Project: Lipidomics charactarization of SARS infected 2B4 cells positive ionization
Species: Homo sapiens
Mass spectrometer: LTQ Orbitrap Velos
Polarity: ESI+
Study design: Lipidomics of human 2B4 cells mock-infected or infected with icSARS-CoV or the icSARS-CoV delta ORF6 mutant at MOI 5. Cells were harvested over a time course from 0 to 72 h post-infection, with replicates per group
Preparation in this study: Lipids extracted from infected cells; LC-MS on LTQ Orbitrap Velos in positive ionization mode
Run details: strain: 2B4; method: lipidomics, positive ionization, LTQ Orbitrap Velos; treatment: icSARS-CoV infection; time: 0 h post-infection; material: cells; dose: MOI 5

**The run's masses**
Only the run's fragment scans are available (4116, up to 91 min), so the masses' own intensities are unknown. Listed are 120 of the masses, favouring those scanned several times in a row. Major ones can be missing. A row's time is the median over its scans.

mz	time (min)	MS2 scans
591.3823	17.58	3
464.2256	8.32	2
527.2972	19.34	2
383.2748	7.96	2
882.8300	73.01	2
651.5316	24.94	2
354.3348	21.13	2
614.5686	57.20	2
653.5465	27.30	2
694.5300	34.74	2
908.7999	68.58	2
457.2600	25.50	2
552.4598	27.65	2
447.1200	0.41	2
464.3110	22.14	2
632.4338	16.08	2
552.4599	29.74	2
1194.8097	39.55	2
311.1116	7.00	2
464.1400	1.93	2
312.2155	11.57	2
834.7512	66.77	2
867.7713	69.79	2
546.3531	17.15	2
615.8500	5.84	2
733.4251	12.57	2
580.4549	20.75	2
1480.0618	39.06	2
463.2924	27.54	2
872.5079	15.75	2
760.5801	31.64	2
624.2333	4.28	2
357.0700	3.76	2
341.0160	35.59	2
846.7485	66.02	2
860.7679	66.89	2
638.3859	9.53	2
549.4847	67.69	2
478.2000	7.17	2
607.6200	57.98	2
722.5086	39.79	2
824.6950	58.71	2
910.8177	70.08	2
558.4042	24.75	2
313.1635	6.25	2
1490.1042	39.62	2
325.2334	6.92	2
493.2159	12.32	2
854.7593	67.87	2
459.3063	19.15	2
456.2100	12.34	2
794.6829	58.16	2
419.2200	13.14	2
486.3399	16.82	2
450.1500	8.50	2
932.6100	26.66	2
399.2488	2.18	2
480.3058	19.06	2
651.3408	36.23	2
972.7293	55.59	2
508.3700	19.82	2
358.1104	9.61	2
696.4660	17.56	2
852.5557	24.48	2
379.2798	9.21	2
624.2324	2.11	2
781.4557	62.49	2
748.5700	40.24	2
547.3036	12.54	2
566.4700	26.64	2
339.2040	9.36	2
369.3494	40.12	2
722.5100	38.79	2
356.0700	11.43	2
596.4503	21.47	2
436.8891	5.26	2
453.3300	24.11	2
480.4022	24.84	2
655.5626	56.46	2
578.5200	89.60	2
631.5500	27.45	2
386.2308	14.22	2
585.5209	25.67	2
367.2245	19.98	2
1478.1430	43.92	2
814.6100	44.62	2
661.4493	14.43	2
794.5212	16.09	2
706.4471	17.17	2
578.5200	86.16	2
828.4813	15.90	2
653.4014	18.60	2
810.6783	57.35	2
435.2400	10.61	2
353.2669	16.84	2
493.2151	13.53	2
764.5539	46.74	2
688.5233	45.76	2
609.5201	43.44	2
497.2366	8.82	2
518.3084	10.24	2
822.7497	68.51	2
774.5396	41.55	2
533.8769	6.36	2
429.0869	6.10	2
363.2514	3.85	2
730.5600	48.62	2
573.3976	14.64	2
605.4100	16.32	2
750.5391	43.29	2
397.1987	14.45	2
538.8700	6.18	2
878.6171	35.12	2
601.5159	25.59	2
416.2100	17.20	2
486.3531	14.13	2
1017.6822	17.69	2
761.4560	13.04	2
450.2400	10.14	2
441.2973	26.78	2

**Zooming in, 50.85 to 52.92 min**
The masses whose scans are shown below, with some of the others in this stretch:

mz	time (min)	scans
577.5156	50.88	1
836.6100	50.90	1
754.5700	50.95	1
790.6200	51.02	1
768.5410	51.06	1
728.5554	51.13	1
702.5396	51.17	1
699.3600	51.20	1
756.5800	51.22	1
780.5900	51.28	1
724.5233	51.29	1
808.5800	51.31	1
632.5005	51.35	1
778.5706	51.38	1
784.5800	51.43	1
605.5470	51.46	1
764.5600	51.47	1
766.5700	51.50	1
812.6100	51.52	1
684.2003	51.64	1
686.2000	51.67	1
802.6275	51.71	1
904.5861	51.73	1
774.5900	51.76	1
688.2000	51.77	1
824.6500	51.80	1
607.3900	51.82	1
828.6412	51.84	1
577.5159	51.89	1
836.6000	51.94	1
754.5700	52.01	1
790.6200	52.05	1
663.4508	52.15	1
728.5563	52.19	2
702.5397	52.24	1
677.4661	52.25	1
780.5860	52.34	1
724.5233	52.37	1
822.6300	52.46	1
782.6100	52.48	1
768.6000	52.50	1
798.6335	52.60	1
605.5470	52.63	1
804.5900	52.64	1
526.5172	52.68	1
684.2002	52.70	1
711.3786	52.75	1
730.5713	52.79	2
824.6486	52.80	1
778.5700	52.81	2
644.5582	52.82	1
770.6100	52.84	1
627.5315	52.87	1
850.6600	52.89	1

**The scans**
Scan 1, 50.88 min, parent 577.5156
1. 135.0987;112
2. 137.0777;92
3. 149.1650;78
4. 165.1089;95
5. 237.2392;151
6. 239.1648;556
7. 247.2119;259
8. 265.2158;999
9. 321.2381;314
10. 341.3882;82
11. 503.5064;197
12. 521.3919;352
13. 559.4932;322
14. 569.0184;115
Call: Ion formula C37H69O4+; adduct and structure open. This scan alone may not settle the call.

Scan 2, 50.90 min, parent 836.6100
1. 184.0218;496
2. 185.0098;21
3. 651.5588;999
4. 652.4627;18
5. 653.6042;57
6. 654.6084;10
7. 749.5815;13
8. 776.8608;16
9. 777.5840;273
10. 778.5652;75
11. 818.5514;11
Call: Likely the lipid PC 38:2 (C46H88NO8P, [M+Na]+). This ion alone may not settle the call.
Peak formulas, by exact mass: 653.6042 C41H81O5+ | 184.0218 C5H7NNaO5+

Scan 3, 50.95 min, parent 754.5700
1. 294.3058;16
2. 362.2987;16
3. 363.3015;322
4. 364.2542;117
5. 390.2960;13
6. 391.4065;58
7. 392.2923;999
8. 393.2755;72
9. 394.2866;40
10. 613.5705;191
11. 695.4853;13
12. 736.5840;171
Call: Ion formula C43H81NO7P+; adduct and structure open.

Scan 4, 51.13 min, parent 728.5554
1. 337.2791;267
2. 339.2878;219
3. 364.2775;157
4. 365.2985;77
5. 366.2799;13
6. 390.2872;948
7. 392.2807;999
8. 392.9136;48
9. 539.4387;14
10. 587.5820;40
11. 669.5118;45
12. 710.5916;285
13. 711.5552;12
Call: Tentative composition C41H79NO7P+.
Peak formulas, by exact mass: 339.2878 C21H39O3+

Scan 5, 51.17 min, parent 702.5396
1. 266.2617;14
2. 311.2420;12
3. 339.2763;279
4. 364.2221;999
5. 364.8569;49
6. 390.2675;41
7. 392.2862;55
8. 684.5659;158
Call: Tentative composition C39H77NO7P+. This scan alone may not settle the call.
Peak formulas, by exact mass: 364.2221 C17H35NO5P+

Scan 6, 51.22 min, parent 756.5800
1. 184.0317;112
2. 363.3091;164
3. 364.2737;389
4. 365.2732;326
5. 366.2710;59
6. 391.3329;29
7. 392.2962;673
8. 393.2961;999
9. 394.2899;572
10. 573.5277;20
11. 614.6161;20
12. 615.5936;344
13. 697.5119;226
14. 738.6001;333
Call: No confident formula. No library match.

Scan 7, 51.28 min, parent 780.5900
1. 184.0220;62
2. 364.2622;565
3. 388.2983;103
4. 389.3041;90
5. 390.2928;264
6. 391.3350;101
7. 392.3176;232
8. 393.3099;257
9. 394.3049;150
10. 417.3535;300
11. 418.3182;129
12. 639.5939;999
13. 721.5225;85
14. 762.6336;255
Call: C45H83NO7P+; most likely C45H82NO7P as [M+H]+. No structure assigned. This scan alone may not settle the call.
Peak formulas, by exact mass: 394.3049 C20H45NO4P+ | 393.3099 C21H46O4P+ | 391.3350 C29H43+ | 389.3041 C25H41O3+ | 388.2983 C28H38N+ | 364.2622 C25H34NO+

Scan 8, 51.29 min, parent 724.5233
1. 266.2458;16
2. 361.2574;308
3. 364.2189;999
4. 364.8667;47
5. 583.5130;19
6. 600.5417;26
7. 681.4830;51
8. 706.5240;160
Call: Tentative composition C41H75NO7P+. This scan alone may not settle the call.
Peak formulas, by exact mass: 681.4830 C39H70O7P+ (C2H5N lost)

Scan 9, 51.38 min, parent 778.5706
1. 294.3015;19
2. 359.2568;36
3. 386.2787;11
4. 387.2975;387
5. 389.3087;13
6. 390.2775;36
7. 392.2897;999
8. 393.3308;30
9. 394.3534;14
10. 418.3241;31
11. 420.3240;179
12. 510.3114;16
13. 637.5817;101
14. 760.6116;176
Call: Ion formula C45H81NO7P+; adduct and structure open.
Peak formulas, by exact mass: 392.2897 C20H43NO4P+

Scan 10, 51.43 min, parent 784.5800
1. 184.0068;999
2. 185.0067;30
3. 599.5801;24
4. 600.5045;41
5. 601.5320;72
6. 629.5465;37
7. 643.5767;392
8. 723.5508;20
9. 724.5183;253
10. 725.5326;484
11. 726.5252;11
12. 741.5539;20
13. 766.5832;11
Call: Tentatively the lipid PC 36:3 (C44H82NO8P, [M+H]+). This scan alone may not settle the call.
Peak formulas, by exact mass: 725.5326 C41H76NO7P+• | 643.5767 C39H80O4P+

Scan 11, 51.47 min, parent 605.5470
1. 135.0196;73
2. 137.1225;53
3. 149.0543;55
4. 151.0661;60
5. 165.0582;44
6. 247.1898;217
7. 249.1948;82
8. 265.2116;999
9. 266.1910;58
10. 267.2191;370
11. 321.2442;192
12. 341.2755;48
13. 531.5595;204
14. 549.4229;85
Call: Ion formula C39H73O4+; adduct and structure open. This scan alone may not settle the call.

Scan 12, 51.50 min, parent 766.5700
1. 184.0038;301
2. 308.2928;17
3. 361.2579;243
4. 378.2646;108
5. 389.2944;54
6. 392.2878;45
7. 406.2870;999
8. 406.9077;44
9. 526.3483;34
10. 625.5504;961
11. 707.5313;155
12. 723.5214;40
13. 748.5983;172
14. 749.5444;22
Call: Tentative composition C44H81NO7P+. This scan alone may not settle the call.
Peak formulas, by exact mass: 707.5313 C42H76O6P+ (C2H5NO lost) | 625.5504 C42H73O3+

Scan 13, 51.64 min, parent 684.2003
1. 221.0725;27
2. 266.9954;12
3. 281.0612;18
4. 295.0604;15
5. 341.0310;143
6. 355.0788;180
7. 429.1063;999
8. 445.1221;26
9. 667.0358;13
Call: Likely siloxane background ion. This scan alone may not settle the call.

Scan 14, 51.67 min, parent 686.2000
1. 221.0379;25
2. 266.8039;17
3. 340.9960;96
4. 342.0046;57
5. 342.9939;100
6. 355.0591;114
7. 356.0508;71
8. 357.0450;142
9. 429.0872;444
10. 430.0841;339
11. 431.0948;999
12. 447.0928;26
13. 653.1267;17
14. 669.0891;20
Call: Likely siloxane background ion. This scan alone may not settle the call.

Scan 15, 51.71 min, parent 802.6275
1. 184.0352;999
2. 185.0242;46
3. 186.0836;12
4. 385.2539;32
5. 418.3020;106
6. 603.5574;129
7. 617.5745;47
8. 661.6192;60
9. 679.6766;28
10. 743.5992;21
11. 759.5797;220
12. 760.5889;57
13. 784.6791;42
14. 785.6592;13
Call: Tentative composition C45H89NO8P+. This scan alone may not settle the call.
Peak formulas, by exact mass: 603.5574 C39H73NO3+• | 184.0352 C4H11NO5P+

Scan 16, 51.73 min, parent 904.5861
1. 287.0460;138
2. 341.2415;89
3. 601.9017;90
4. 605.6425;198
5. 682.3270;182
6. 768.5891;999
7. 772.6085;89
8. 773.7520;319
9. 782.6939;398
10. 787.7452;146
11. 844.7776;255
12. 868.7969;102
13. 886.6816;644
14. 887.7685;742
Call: Tentative composition C47H87NO13P+. Much of the strong signal is not assigned to this ion.

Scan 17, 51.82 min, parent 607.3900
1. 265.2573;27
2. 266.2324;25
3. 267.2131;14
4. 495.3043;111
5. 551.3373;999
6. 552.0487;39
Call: Tentative composition C38H56O4P+. This scan alone may not settle the call. Much of the strong signal is not assigned to this ion.

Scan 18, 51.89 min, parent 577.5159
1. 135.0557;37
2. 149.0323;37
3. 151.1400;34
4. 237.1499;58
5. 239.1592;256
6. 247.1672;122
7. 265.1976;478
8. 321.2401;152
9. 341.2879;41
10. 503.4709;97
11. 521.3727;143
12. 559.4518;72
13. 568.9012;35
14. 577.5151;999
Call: Ion formula C37H69O4+; adduct and structure open. This scan alone may not settle the call.

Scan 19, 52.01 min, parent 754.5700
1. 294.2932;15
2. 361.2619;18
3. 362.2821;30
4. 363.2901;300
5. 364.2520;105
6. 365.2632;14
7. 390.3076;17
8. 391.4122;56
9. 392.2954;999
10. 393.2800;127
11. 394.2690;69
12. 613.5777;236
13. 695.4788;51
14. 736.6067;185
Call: Ion formula C43H81NO7P+; adduct and structure open. This scan alone may not settle the call.

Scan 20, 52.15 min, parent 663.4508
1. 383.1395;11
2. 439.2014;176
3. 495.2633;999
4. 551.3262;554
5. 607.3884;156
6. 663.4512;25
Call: C42H63O4P, seen as [M+H]+. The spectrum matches Tris(2,4-di-tert-butylphenyl)phosphate, CC(C)(C)c1ccc(OP(=O)(Oc2ccc(C(C)(C)C)cc2C(C)(C)C)Oc2ccc(C(C)(C)C)cc2C(C)(C)C)c(C(C)(C)C)c1 (MSI level 2).
Peak formulas, by exact mass: 663.4512 C42H64O4P+ precursor | 607.3884 C38H56O4P+ (C4H8 lost) | 551.3262 C34H48O4P+ | 495.2633 C30H40O4P+ | 439.2014 C26H32O4P+ | 383.1395 C22H24O4P+

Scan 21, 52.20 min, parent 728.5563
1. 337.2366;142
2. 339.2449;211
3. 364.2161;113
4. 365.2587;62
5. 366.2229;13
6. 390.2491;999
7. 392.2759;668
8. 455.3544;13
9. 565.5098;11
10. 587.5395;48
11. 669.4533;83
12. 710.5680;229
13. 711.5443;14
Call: Ion formula C41H79NO7P+; adduct and structure open. This scan alone may not settle the call.

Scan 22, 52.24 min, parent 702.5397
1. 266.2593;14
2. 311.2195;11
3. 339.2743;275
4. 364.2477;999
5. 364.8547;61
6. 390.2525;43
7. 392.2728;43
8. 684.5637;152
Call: Ion formula C39H77NO7P+; adduct and structure open. This scan alone may not settle the call.
Peak formulas, by exact mass: 364.2477 C21H34NO4+

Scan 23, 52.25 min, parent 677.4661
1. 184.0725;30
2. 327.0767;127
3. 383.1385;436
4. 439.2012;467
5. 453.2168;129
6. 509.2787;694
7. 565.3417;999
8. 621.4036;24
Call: Tentative composition C43H66O4P+.
Peak formulas, by exact mass: 565.3417 C35H50O4P+ | 509.2787 C31H42O4P+ | 453.2168 C27H34O4P+ | 439.2012 C26H32O4P+ | 383.1385 C22H24O4P+ | 327.0767 C18H16O4P+

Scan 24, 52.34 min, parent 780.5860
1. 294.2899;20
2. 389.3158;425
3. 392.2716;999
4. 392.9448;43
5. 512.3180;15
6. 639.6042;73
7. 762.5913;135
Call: Tentative composition C45H83NO7P+.
Peak formulas, by exact mass: 639.6042 C44H79O2+ | 389.3158 C22H46O3P+

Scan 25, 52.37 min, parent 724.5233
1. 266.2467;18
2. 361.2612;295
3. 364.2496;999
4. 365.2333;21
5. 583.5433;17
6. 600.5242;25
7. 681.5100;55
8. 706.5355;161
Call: Ion formula C41H75NO7P+; adduct and structure open. This scan alone may not settle the call.
Peak formulas, by exact mass: 361.2612 C22H35NO3+•

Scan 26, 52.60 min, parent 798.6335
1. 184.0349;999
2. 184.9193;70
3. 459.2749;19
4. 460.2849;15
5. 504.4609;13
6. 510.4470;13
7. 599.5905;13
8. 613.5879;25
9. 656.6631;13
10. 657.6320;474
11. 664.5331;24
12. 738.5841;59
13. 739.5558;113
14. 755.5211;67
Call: Tentative composition C46H89NO7P+. This scan alone may not settle the call.

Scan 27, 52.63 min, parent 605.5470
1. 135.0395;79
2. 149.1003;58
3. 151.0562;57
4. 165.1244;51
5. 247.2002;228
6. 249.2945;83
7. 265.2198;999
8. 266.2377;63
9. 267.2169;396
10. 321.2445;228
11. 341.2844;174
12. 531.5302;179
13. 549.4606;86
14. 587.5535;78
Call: Ion formula C39H73O4+; adduct and structure open. This scan alone may not settle the call.

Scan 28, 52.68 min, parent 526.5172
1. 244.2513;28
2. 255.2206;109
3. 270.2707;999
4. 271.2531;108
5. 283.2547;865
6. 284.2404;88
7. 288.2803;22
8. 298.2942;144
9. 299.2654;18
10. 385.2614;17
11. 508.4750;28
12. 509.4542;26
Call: Ion formula C33H68NO3+; adduct and structure open. This scan alone may not settle the call.

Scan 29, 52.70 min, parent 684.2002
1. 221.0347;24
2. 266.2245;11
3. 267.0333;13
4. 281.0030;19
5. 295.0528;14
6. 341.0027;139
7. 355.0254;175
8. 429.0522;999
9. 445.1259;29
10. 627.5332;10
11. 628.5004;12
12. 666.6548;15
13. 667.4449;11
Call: Likely siloxane background ion. This scan alone may not settle the call.

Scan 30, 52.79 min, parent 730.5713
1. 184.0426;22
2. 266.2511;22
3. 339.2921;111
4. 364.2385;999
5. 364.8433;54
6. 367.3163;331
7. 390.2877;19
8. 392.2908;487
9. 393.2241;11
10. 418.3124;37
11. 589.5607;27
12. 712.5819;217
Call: Ion formula C41H81NO7P+; adduct and structure open.
Peak formulas, by exact mass: 392.2908 C20H43NO4P+ | 339.2921 C24H37N+•

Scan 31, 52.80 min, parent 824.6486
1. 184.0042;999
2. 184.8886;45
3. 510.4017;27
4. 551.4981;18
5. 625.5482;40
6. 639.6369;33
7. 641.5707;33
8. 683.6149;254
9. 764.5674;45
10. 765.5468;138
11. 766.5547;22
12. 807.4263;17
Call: Tentative composition C48H91NO7P+. This scan alone may not settle the call.

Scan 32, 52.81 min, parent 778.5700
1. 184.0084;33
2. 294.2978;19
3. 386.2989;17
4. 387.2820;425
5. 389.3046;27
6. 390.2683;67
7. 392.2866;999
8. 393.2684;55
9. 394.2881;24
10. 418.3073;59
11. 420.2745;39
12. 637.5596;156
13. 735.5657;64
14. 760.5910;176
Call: Ion formula C45H81NO7P+; adduct and structure open.

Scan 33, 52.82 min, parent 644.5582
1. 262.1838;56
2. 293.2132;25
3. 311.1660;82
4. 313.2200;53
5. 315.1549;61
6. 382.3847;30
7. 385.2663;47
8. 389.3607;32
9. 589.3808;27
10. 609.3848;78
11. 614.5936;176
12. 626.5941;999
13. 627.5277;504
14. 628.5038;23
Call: Tentative composition C41H74NO4+. This scan alone may not settle the call. Much of the strong signal is not assigned to this ion.

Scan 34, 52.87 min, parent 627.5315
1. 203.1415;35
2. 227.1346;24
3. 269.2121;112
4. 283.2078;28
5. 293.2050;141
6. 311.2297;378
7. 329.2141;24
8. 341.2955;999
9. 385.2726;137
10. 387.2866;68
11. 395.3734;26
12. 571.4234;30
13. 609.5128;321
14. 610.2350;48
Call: Tentative composition C41H71O4+. Much of the strong signal is not assigned to this ion.

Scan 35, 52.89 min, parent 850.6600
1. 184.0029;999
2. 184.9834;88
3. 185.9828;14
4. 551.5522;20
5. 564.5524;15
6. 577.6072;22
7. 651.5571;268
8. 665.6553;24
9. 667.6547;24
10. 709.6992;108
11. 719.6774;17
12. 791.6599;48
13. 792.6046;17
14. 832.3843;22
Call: Tentatively the lipid PC 42:3 (C50H94NO8P, [M+H-H2O]+). This scan alone may not settle the call.
Peak formulas, by exact mass: 651.5571 C43H73NO3+• | 184.9834 C3H6O7P+

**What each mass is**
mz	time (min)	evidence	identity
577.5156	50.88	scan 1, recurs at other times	probably C37H69O4+ (perhaps background, or a peak's tail)
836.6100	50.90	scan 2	likely PC 38:2, C46H88NO8P [M+Na]+
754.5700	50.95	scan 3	C43H81NO7P+
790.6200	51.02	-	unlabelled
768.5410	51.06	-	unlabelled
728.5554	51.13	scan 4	tentatively C41H79NO7P+
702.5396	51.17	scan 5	tentatively C39H77NO7P+
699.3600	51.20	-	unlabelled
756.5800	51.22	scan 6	unlabelled
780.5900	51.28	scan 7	probably C45H82NO7P [M+H]+
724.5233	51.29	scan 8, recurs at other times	tentatively C41H75NO7P+ (perhaps background, or a peak's tail)
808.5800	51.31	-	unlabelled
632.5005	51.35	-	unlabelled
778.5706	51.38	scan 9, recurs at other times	C45H81NO7P+ (perhaps background, or a peak's tail)
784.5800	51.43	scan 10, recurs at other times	tentatively PC 36:3, C44H82NO8P [M+H]+ (perhaps background, or a peak's tail)
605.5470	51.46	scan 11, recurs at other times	probably C39H73O4+ (perhaps background, or a peak's tail)
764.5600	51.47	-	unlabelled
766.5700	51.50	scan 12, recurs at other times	tentatively C44H81NO7P+ (perhaps background, or a peak's tail)
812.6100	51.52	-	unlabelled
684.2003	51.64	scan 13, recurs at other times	probably a siloxane background ion (perhaps background, or a peak's tail)
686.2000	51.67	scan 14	probably a siloxane background ion
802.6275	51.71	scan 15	tentatively C45H89NO8P+
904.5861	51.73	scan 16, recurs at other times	tentatively C47H87NO13P+ (the spectrum may be mixed) (perhaps background, or a peak's tail)
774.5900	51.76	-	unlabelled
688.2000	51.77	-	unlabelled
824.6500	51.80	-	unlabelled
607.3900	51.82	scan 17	tentatively C38H56O4P+ (the spectrum may be mixed)
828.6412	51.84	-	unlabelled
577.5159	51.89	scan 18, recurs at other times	probably C37H69O4+ (perhaps background, or a peak's tail)
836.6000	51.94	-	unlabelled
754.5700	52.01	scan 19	probably C43H81NO7P+
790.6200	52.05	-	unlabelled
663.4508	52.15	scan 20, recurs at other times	putatively Tris(2,4-di-tert-butylphenyl)phosphate, C42H63O4P [M+H]+, usually a lab contaminant (perhaps background, or a peak's tail)
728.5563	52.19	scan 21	probably C41H79NO7P+
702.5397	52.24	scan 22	probably C39H77NO7P+
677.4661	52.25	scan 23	tentatively C43H66O4P+
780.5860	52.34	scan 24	tentatively C45H83NO7P+
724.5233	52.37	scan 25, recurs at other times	probably C41H75NO7P+ (perhaps background, or a peak's tail)
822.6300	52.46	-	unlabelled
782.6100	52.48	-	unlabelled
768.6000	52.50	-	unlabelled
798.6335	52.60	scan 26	tentatively C46H89NO7P+
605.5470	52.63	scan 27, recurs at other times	probably C39H73O4+ (perhaps background, or a peak's tail)
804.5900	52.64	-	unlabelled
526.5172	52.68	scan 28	probably C33H68NO3+
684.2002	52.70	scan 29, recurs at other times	probably a siloxane background ion (perhaps background, or a peak's tail)
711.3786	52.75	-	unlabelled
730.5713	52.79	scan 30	C41H81NO7P+
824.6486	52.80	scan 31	tentatively C48H91NO7P+
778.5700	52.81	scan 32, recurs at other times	probably C45H81NO7P+ (perhaps background, or a peak's tail)
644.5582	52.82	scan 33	tentatively C41H74NO4+ (the spectrum may be mixed)
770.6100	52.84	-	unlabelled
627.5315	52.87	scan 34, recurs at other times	tentatively C41H71O4+ (the spectrum may be mixed) (perhaps background, or a peak's tail)
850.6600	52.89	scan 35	tentatively PC 42:3, C50H94NO8P [M+H-H2O]+